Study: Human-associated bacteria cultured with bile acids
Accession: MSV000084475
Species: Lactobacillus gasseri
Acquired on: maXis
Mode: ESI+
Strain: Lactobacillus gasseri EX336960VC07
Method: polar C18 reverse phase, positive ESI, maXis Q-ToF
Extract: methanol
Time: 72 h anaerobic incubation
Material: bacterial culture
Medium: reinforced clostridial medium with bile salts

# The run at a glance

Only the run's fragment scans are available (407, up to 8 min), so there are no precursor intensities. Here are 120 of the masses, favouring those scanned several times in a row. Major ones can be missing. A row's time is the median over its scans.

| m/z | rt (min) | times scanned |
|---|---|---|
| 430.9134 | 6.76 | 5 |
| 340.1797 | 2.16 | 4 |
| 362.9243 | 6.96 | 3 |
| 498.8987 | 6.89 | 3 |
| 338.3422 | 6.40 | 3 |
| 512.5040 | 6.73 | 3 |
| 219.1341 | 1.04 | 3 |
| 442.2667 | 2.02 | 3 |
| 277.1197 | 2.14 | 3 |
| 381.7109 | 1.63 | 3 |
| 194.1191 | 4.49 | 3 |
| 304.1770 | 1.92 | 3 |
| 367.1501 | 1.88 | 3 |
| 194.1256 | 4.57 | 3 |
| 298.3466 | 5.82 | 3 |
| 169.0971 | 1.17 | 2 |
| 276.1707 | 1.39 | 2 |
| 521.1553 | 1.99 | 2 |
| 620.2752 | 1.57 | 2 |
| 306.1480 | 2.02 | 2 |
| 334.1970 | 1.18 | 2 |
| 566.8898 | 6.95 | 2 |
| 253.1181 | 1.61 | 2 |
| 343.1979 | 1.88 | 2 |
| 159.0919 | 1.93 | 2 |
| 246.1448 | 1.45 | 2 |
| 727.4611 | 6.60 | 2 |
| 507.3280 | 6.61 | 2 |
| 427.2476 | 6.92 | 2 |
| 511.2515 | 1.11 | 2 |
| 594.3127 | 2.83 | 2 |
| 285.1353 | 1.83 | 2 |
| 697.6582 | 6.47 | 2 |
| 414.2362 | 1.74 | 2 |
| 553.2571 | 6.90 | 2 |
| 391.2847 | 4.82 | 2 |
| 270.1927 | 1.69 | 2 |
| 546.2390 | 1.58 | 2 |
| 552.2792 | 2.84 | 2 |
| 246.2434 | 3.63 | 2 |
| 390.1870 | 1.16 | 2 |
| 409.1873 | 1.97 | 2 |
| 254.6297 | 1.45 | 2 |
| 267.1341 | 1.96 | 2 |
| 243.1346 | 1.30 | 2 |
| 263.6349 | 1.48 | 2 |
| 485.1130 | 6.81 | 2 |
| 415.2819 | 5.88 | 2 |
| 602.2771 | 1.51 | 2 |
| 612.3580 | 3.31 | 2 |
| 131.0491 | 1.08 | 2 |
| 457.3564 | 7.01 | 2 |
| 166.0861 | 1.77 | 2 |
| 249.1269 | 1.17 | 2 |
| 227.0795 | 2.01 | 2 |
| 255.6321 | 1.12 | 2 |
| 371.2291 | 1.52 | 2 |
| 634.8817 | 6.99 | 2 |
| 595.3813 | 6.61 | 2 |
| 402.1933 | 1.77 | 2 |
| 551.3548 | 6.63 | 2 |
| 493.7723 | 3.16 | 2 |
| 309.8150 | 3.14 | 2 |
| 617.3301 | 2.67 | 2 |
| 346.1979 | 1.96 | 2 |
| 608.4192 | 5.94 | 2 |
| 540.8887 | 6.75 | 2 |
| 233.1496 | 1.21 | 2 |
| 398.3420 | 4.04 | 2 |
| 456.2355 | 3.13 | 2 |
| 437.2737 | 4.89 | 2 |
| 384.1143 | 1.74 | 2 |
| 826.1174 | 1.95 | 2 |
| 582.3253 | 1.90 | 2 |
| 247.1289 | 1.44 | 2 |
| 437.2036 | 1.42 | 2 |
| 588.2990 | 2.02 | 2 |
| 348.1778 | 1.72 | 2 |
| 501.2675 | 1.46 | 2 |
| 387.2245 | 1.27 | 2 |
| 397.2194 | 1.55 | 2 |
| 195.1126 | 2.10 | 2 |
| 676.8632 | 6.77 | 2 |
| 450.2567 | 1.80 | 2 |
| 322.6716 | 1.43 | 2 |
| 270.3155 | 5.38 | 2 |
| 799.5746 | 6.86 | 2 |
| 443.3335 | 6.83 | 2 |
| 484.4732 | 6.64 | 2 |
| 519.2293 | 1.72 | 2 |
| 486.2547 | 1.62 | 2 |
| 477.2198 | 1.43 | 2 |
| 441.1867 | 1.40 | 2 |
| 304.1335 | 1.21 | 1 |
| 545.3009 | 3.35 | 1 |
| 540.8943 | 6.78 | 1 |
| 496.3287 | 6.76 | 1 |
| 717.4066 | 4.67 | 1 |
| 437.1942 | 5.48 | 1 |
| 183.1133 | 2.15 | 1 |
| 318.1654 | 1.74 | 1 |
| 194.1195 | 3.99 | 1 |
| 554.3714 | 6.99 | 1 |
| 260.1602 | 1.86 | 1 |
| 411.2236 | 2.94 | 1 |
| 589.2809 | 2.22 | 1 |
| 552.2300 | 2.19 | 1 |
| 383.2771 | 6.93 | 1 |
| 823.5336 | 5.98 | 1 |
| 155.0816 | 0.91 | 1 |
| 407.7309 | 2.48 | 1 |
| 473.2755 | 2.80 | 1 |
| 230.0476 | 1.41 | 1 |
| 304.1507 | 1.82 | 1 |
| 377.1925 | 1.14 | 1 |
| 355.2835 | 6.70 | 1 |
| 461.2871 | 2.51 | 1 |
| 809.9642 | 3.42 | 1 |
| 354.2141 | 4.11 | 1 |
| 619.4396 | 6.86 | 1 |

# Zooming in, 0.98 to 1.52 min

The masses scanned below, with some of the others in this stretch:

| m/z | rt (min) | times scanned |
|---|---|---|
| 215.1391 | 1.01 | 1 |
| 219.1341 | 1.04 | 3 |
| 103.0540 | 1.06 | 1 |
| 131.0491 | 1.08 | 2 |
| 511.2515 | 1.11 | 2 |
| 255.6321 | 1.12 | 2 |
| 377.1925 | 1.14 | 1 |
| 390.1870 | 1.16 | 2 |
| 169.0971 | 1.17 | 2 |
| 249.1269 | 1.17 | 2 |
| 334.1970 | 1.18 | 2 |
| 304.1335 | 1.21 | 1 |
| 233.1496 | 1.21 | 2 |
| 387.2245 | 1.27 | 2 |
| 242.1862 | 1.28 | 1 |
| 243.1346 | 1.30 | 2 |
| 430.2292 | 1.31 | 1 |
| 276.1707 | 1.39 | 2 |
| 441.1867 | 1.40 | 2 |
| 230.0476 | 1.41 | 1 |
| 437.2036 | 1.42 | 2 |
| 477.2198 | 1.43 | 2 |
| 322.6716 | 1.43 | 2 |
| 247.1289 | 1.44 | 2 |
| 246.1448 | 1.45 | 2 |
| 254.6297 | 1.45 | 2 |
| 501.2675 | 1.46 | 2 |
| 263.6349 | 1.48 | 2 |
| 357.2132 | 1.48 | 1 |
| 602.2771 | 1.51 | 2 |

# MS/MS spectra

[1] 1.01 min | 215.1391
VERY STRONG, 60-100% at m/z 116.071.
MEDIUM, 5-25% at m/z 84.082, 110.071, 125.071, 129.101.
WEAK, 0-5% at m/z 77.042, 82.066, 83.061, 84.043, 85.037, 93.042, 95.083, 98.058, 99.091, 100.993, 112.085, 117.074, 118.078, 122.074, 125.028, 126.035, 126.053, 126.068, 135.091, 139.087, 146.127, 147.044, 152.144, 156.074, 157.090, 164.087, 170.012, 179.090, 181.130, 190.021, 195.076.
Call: Likely formula C10H18N2O3 ([M+H]+, ion C10H19N2O3+). Likely class: Carboxylic acids and derivatives.
Fragment ions: 129.101 = C6H13N2O+ (loss of C4H6O2); 125.071 = C6H9N2O+ (loss of C4H10O2); 116.071 = C5H10NO2+ (loss of C5H9NO); 84.082 = C5H10N+; 83.061 = C4H7N2+
Possible structures for C10H18N2O3 [M+H]+ (probability): Valylproline, CC(C)C(N)C(=O)N1CCCC1C(=O)O, p=0.24; something else, p=0.76

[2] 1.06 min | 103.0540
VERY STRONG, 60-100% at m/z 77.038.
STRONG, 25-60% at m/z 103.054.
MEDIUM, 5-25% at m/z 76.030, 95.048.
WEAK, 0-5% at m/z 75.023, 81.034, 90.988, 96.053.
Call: Composition C8H7+; not identified further.
Fragment ions: 103.054 = C8H7+ precursor; 77.038 = C6H5+ (loss of C2H2); 76.030 = C6H4+•

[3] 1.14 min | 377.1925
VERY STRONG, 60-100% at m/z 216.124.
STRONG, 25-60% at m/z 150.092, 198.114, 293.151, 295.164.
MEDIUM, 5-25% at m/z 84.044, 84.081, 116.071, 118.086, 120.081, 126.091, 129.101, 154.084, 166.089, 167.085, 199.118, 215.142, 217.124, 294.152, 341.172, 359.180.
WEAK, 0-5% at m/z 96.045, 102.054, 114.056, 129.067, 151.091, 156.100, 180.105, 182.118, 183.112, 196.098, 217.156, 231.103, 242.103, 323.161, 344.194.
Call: Likely formula C16H28N2O8 ([M+H]+, ion C16H29N2O8+).
Fragment ions: 359.180 = C16H27N2O7+ (loss of H2O); 341.172 = C16H25N2O6+ (loss of 2 H2O); 295.164 = C15H23N2O4+; 293.151 = C15H21N2O4+; 216.124 = C10H18NO4+; 215.142 = C15H19O+; 167.085 = C13H11+; 129.101 = C6H13N2O+; 126.091 = C7H12NO+; 120.081 = C8H10N+; 118.086 = C5H12NO2+; 116.071 = C5H10NO2+; 114.056 = C5H8NO2+; 84.081 = C5H10N+; 84.044 = C4H6NO+

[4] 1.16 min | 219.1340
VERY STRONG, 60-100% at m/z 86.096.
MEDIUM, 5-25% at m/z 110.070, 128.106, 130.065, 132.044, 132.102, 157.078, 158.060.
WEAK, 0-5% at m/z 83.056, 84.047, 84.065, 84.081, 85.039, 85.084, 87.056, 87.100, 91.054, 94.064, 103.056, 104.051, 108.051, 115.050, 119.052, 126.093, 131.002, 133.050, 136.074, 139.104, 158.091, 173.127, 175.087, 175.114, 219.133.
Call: Likely formula C9H18N2O4 ([M+H]+, ion C9H19N2O4+).
Fragment ions: 219.133 = C9H19N2O4+ precursor; 132.102 = C6H14NO2+ (loss of C3H5NO2); 130.065 = C9H8N+; 128.106 = C7H14NO+ (loss of C2H5NO3); 86.096 = C5H12N+

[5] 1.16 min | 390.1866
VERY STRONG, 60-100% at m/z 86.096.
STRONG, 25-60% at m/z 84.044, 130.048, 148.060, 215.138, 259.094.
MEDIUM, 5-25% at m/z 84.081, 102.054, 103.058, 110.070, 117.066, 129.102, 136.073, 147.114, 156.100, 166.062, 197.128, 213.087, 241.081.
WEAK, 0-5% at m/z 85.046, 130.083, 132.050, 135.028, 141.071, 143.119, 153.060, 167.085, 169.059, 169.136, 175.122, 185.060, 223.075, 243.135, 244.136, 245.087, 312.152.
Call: Likely formula C16H27N3O8 ([M+H]+, ion C16H28N3O8+).
Fragment ions: 259.094 = C13H13N3O3+•; 241.081 = C10H13N2O5+; 215.138 = C10H19N2O3+; 213.087 = C9H13N2O4+; 197.128 = C10H17N2O2+; 185.060 = C12H9O2+; 166.062 = C7H8N3O2+; 148.060 = C5H10NO4+; 147.114 = C6H15N2O2+; 143.119 = C7H15N2O+; 141.071 = C11H9+; 129.102 = C6H13N2O+; 117.066 = C4H9N2O2+; 110.070 = C5H8N3+; 86.096 = C5H12N+; 84.081 = C5H10N+; 84.044 = C4H6NO+
Possible structures for C16H27N3O8 [M+H]+ (probability): Ile-Glu-Glu, CCC(C)C(N)C(=O)NC(CCC(=O)O)C(=O)NC(CCC(=O)O)C(=O)O, p=0.08; Leu-Glu-Glu, CC(C)CC(N)C(=O)NC(CCC(=O)O)C(=O)NC(CCC(=O)O)C(=O)O, p=0.06; something else, p=0.86

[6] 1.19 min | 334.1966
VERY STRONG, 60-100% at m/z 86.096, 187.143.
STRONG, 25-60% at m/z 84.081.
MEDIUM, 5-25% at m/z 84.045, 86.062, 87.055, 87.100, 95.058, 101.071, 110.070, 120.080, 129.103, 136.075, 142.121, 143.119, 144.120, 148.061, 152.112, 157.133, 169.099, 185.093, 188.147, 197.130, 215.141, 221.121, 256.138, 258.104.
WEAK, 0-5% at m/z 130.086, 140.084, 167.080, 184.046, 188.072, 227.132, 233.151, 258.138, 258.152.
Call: Likely formula C14H27N3O6 ([M+H]+, ion C14H28N3O6+).
Fragment ions: 233.151 = C10H21N2O4+; 215.141 = C13H17N3+•; 187.143 = C9H19N2O2+; 185.093 = C8H13N2O3+; 157.133 = C8H17N2O+; 148.061 = C5H10NO4+; 136.075 = C8H10NO+; 130.086 = C6H12NO2+; 129.103 = C6H13N2O+; 120.080 = C8H10N+; 101.071 = C4H9N2O+; 87.055 = C3H7N2O+; 86.096 = C5H12N+; 84.081 = C5H10N+; 84.045 = C4H6NO+
Possible structures for C14H27N3O6 [M+H]+ (probability): Leu-Thr-Thr, CC(C)CC(N)C(=O)NC(C(=O)NC(C(=O)O)C(C)O)C(C)O, p=0.14; Ile-Thr-Thr, CCC(C)C(N)C(=O)NC(C(=O)NC(C(=O)O)C(C)O)C(C)O, p=0.09; something else, p=0.77

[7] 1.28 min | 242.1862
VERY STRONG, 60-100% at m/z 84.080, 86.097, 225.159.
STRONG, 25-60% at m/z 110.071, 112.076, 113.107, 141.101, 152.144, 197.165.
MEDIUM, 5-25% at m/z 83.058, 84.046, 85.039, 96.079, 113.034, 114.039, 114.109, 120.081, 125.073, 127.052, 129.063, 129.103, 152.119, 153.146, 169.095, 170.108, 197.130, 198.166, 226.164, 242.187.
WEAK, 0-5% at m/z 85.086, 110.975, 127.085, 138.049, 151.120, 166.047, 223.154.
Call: Likely formula C12H23N3O2 ([M+H]+, ion C12H24N3O2+). Likely class: Carboxylic acids and derivatives.
Fragment ions: 242.187 = C12H24N3O2+ precursor; 225.159 = C12H21N2O2+ (loss of NH3); 197.165 = C11H21N2O+ (loss of CH3NO); 152.144 = C10H18N+ (loss of C2H6N2O2); 152.119 = C8H14N3+ (loss of C4H10O2); 141.101 = C7H13N2O+; 129.103 = C6H13N2O+; 120.081 = C8H10N+; 113.107 = C6H13N2+; 113.034 = C4H5N2O2+; 112.076 = C6H10NO+; 110.071 = C5H8N3+; 86.097 = C5H12N+; 85.039 = C3H5N2O+; 84.080 = C5H10N+
Possible structures for C12H23N3O2 [M+H]+ (probability): 3-(4-aminobutyl)-6-(2-methylpropyl)piperazine-2,5-dione, CC(C)CC1NC(=O)C(CCCCN)NC1=O, p=0.27; 3-(4-aminobutyl)-6-[(2S)-butan-2-yl]piperazine-2,5-dione, CCC(C)C1NC(=O)C(CCCCN)NC1=O (in silico), p=0.08; something else, p=0.65

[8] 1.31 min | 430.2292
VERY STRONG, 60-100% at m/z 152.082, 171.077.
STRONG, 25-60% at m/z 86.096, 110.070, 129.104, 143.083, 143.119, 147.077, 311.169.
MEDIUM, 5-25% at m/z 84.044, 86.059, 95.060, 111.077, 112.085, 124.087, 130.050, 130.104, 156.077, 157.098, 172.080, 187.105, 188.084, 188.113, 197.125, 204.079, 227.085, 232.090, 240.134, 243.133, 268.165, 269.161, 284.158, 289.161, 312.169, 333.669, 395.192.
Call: Likely formula C18H31N5O7 ([M+H]+, ion C18H32N5O7+).
Fragment ions: 395.192 = C18H27N4O6+ (loss of H2O + NH3); 312.169 = C15H24N2O5+•; 268.165 = C13H22N3O3+; 240.134 = C11H18N3O3+; 204.079 = C12H12O3+•; 197.125 = C5H17N4O4+; 188.113 = C6H14N5O2+; 188.084 = C12H12O2+•; 171.077 = C7H11N2O3+; 156.077 = C6H10N3O2+; 152.082 = C7H10N3O+; 147.077 = C5H11N2O3+; 143.119 = C7H15N2O+; 130.050 = C5H8NO3+; 124.087 = C6H10N3+; 110.070 = C5H8N3+; 95.060 = C5H7N2+; 86.096 = C5H12N+; 84.044 = C4H6NO+

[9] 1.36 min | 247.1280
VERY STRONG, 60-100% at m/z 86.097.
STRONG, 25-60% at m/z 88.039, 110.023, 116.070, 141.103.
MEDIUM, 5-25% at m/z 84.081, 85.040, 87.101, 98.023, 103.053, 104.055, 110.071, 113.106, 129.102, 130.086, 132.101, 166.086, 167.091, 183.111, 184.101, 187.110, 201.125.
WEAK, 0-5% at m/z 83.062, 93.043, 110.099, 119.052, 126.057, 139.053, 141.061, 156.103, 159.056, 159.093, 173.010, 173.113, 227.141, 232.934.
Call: [M+H]+ of C10H18N2O5. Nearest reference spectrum aspartylleucine, CC(C)CC(NC(=O)C(N)CC(=O)O)C(=O)O; the fit is partial, so an isomer is as likely.
Fragment ions: 166.086 = C9H12NO2+; 156.103 = C8H14NO2+ (loss of C2H5NO3); 132.101 = C6H14NO2+; 129.102 = C6H13N2O+; 116.070 = C5H10NO2+; 113.106 = C6H13N2+; 110.023 = C5H4NO2+; 98.023 = C4H4NO2+; 88.039 = C3H6NO2+; 86.097 = C5H12N+; 85.040 = C3H5N2O+; 84.081 = C5H10N+

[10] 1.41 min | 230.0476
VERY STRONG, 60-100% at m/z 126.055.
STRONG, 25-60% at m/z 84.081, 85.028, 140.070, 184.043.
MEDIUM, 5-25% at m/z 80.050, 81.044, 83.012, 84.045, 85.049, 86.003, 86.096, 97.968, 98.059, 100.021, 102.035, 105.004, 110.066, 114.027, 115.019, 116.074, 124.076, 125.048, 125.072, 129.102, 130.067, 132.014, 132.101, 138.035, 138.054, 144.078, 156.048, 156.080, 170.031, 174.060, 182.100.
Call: Likely formula C9H11NO4S ([M+H]+, ion C9H12NO4S+). Likely class: Carboxylic acids and derivatives.
Fragment ions: 184.043 = C8H10NO2S+ (loss of CH2O2); 156.048 = C7H10NOS+ (loss of C2H2O3); 140.070 = C7H10NO2+ (loss of C2H2O2S); 126.055 = C6H8NO2+; 124.076 = C7H10NO+; 100.021 = C4H6NS+; 98.059 = C5H8NO+; 85.028 = C4H5O2+; 84.081 = C5H10N+; 84.045 = C4H6NO+; 83.012 = C4H3O2+; 80.050 = C5H6N+

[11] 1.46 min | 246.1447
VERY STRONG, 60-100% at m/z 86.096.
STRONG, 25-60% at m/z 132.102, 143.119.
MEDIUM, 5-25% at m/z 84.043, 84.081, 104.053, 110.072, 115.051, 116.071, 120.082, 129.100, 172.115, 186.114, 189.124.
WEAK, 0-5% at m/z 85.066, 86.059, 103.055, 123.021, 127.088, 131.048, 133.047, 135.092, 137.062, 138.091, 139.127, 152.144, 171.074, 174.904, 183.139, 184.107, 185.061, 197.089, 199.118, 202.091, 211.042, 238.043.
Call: Likely formula C10H19N3O4 ([M+H]+, ion C10H20N3O4+). Likely class: Carboxylic acids and derivatives.
Fragment ions: 189.124 = C8H17N2O3+ (loss of C2H3NO); 186.114 = C9H16NO3+ (loss of CH4N2O); 138.091 = C8H12NO+; 132.102 = C6H14NO2+; 116.071 = C5H10NO2+; 115.051 = C4H7N2O2+; 103.055 = C8H7+; 86.096 = C5H12N+; 84.081 = C5H10N+
Possible structures for C10H19N3O4 [M+H]+ (probability): Gly-Gly-Ile, CCC(C)C(NC(=O)CNC(=O)CN)C(=O)O, p=0.25; Gly-Gly-Leu, CC(C)CC(NC(=O)CNC(=O)CN)C(=O)O, p=0.19; something else, p=0.56

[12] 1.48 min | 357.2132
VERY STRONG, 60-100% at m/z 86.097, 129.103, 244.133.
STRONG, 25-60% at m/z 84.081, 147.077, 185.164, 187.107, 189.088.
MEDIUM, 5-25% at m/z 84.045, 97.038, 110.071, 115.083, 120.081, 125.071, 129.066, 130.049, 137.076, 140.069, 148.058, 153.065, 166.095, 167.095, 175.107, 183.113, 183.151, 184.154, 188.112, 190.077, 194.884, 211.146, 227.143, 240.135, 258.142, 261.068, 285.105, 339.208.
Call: Likely formula C16H28N4O5 ([M+H]+, ion C16H29N4O5+).
Fragment ions: 244.133 = C15H18NO2+; 240.135 = C11H18N3O3+; 187.107 = C8H15N2O3+; 185.164 = C10H21N2O+; 183.113 = C9H15N2O2+; 175.107 = C7H15N2O3+; 167.095 = C9H13NO2+•; 147.077 = C5H11N2O3+; 140.069 = C5H8N4O+•; 130.049 = C5H8NO3+; 129.066 = C5H9N2O2+; 125.071 = C6H9N2O+; 120.081 = C8H10N+; 110.071 = C5H8N3+; 86.097 = C5H12N+; 84.081 = C5H10N+; 84.045 = C4H6NO+
Possible structures for C16H28N4O5 [M+H]+ (probability): Leu-Pro-Gln, CC(C)CC(N)C(=O)N1CCCC1C(=O)NC(CCC(N)=O)C(=O)O, p=0.18; Ile-Pro-Gln, CCC(C)C(N)C(=O)N1CCCC1C(=O)NC(CCC(N)=O)C(=O)O, p=0.15; something else, p=0.67

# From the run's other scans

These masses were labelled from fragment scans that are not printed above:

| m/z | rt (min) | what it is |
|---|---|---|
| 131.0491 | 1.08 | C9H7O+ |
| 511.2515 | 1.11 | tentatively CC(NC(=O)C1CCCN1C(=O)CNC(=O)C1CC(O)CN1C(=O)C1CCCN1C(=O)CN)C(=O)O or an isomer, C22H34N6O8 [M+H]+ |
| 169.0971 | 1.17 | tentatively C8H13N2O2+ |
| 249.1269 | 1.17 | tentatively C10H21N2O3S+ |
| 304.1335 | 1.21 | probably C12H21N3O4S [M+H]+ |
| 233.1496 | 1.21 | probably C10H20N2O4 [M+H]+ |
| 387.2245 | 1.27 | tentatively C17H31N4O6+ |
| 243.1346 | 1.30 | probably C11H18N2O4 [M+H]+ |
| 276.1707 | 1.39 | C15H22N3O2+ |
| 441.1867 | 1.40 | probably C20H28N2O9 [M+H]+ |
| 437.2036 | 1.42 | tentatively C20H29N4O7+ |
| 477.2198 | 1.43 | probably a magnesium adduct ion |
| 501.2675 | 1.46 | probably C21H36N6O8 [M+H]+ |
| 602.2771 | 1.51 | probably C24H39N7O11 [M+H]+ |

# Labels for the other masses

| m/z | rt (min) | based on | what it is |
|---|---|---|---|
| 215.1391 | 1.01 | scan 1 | probably C10H18N2O3 [M+H]+ |
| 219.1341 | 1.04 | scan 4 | probably C9H18N2O4 [M+H]+ |
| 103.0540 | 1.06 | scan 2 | C8H7+ |
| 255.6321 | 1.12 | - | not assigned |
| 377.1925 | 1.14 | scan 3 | probably C16H28N2O8 [M+H]+ |
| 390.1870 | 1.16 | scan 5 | probably C16H27N3O8 [M+H]+ |
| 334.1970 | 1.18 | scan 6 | probably C14H27N3O6 [M+H]+ |
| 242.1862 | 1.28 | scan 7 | probably C12H23N3O2 [M+H]+ |
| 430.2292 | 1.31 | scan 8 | probably C18H31N5O7 [M+H]+ |
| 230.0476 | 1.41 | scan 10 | probably C9H11NO4S [M+H]+ |
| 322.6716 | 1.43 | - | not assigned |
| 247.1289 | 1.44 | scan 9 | tentatively aspartylleucine or an isomer, C10H18N2O5 [M+H]+ |
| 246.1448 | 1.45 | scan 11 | probably C10H19N3O4 [M+H]+ |
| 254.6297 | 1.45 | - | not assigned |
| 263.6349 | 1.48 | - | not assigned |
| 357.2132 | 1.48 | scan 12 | probably C16H28N4O5 [M+H]+ |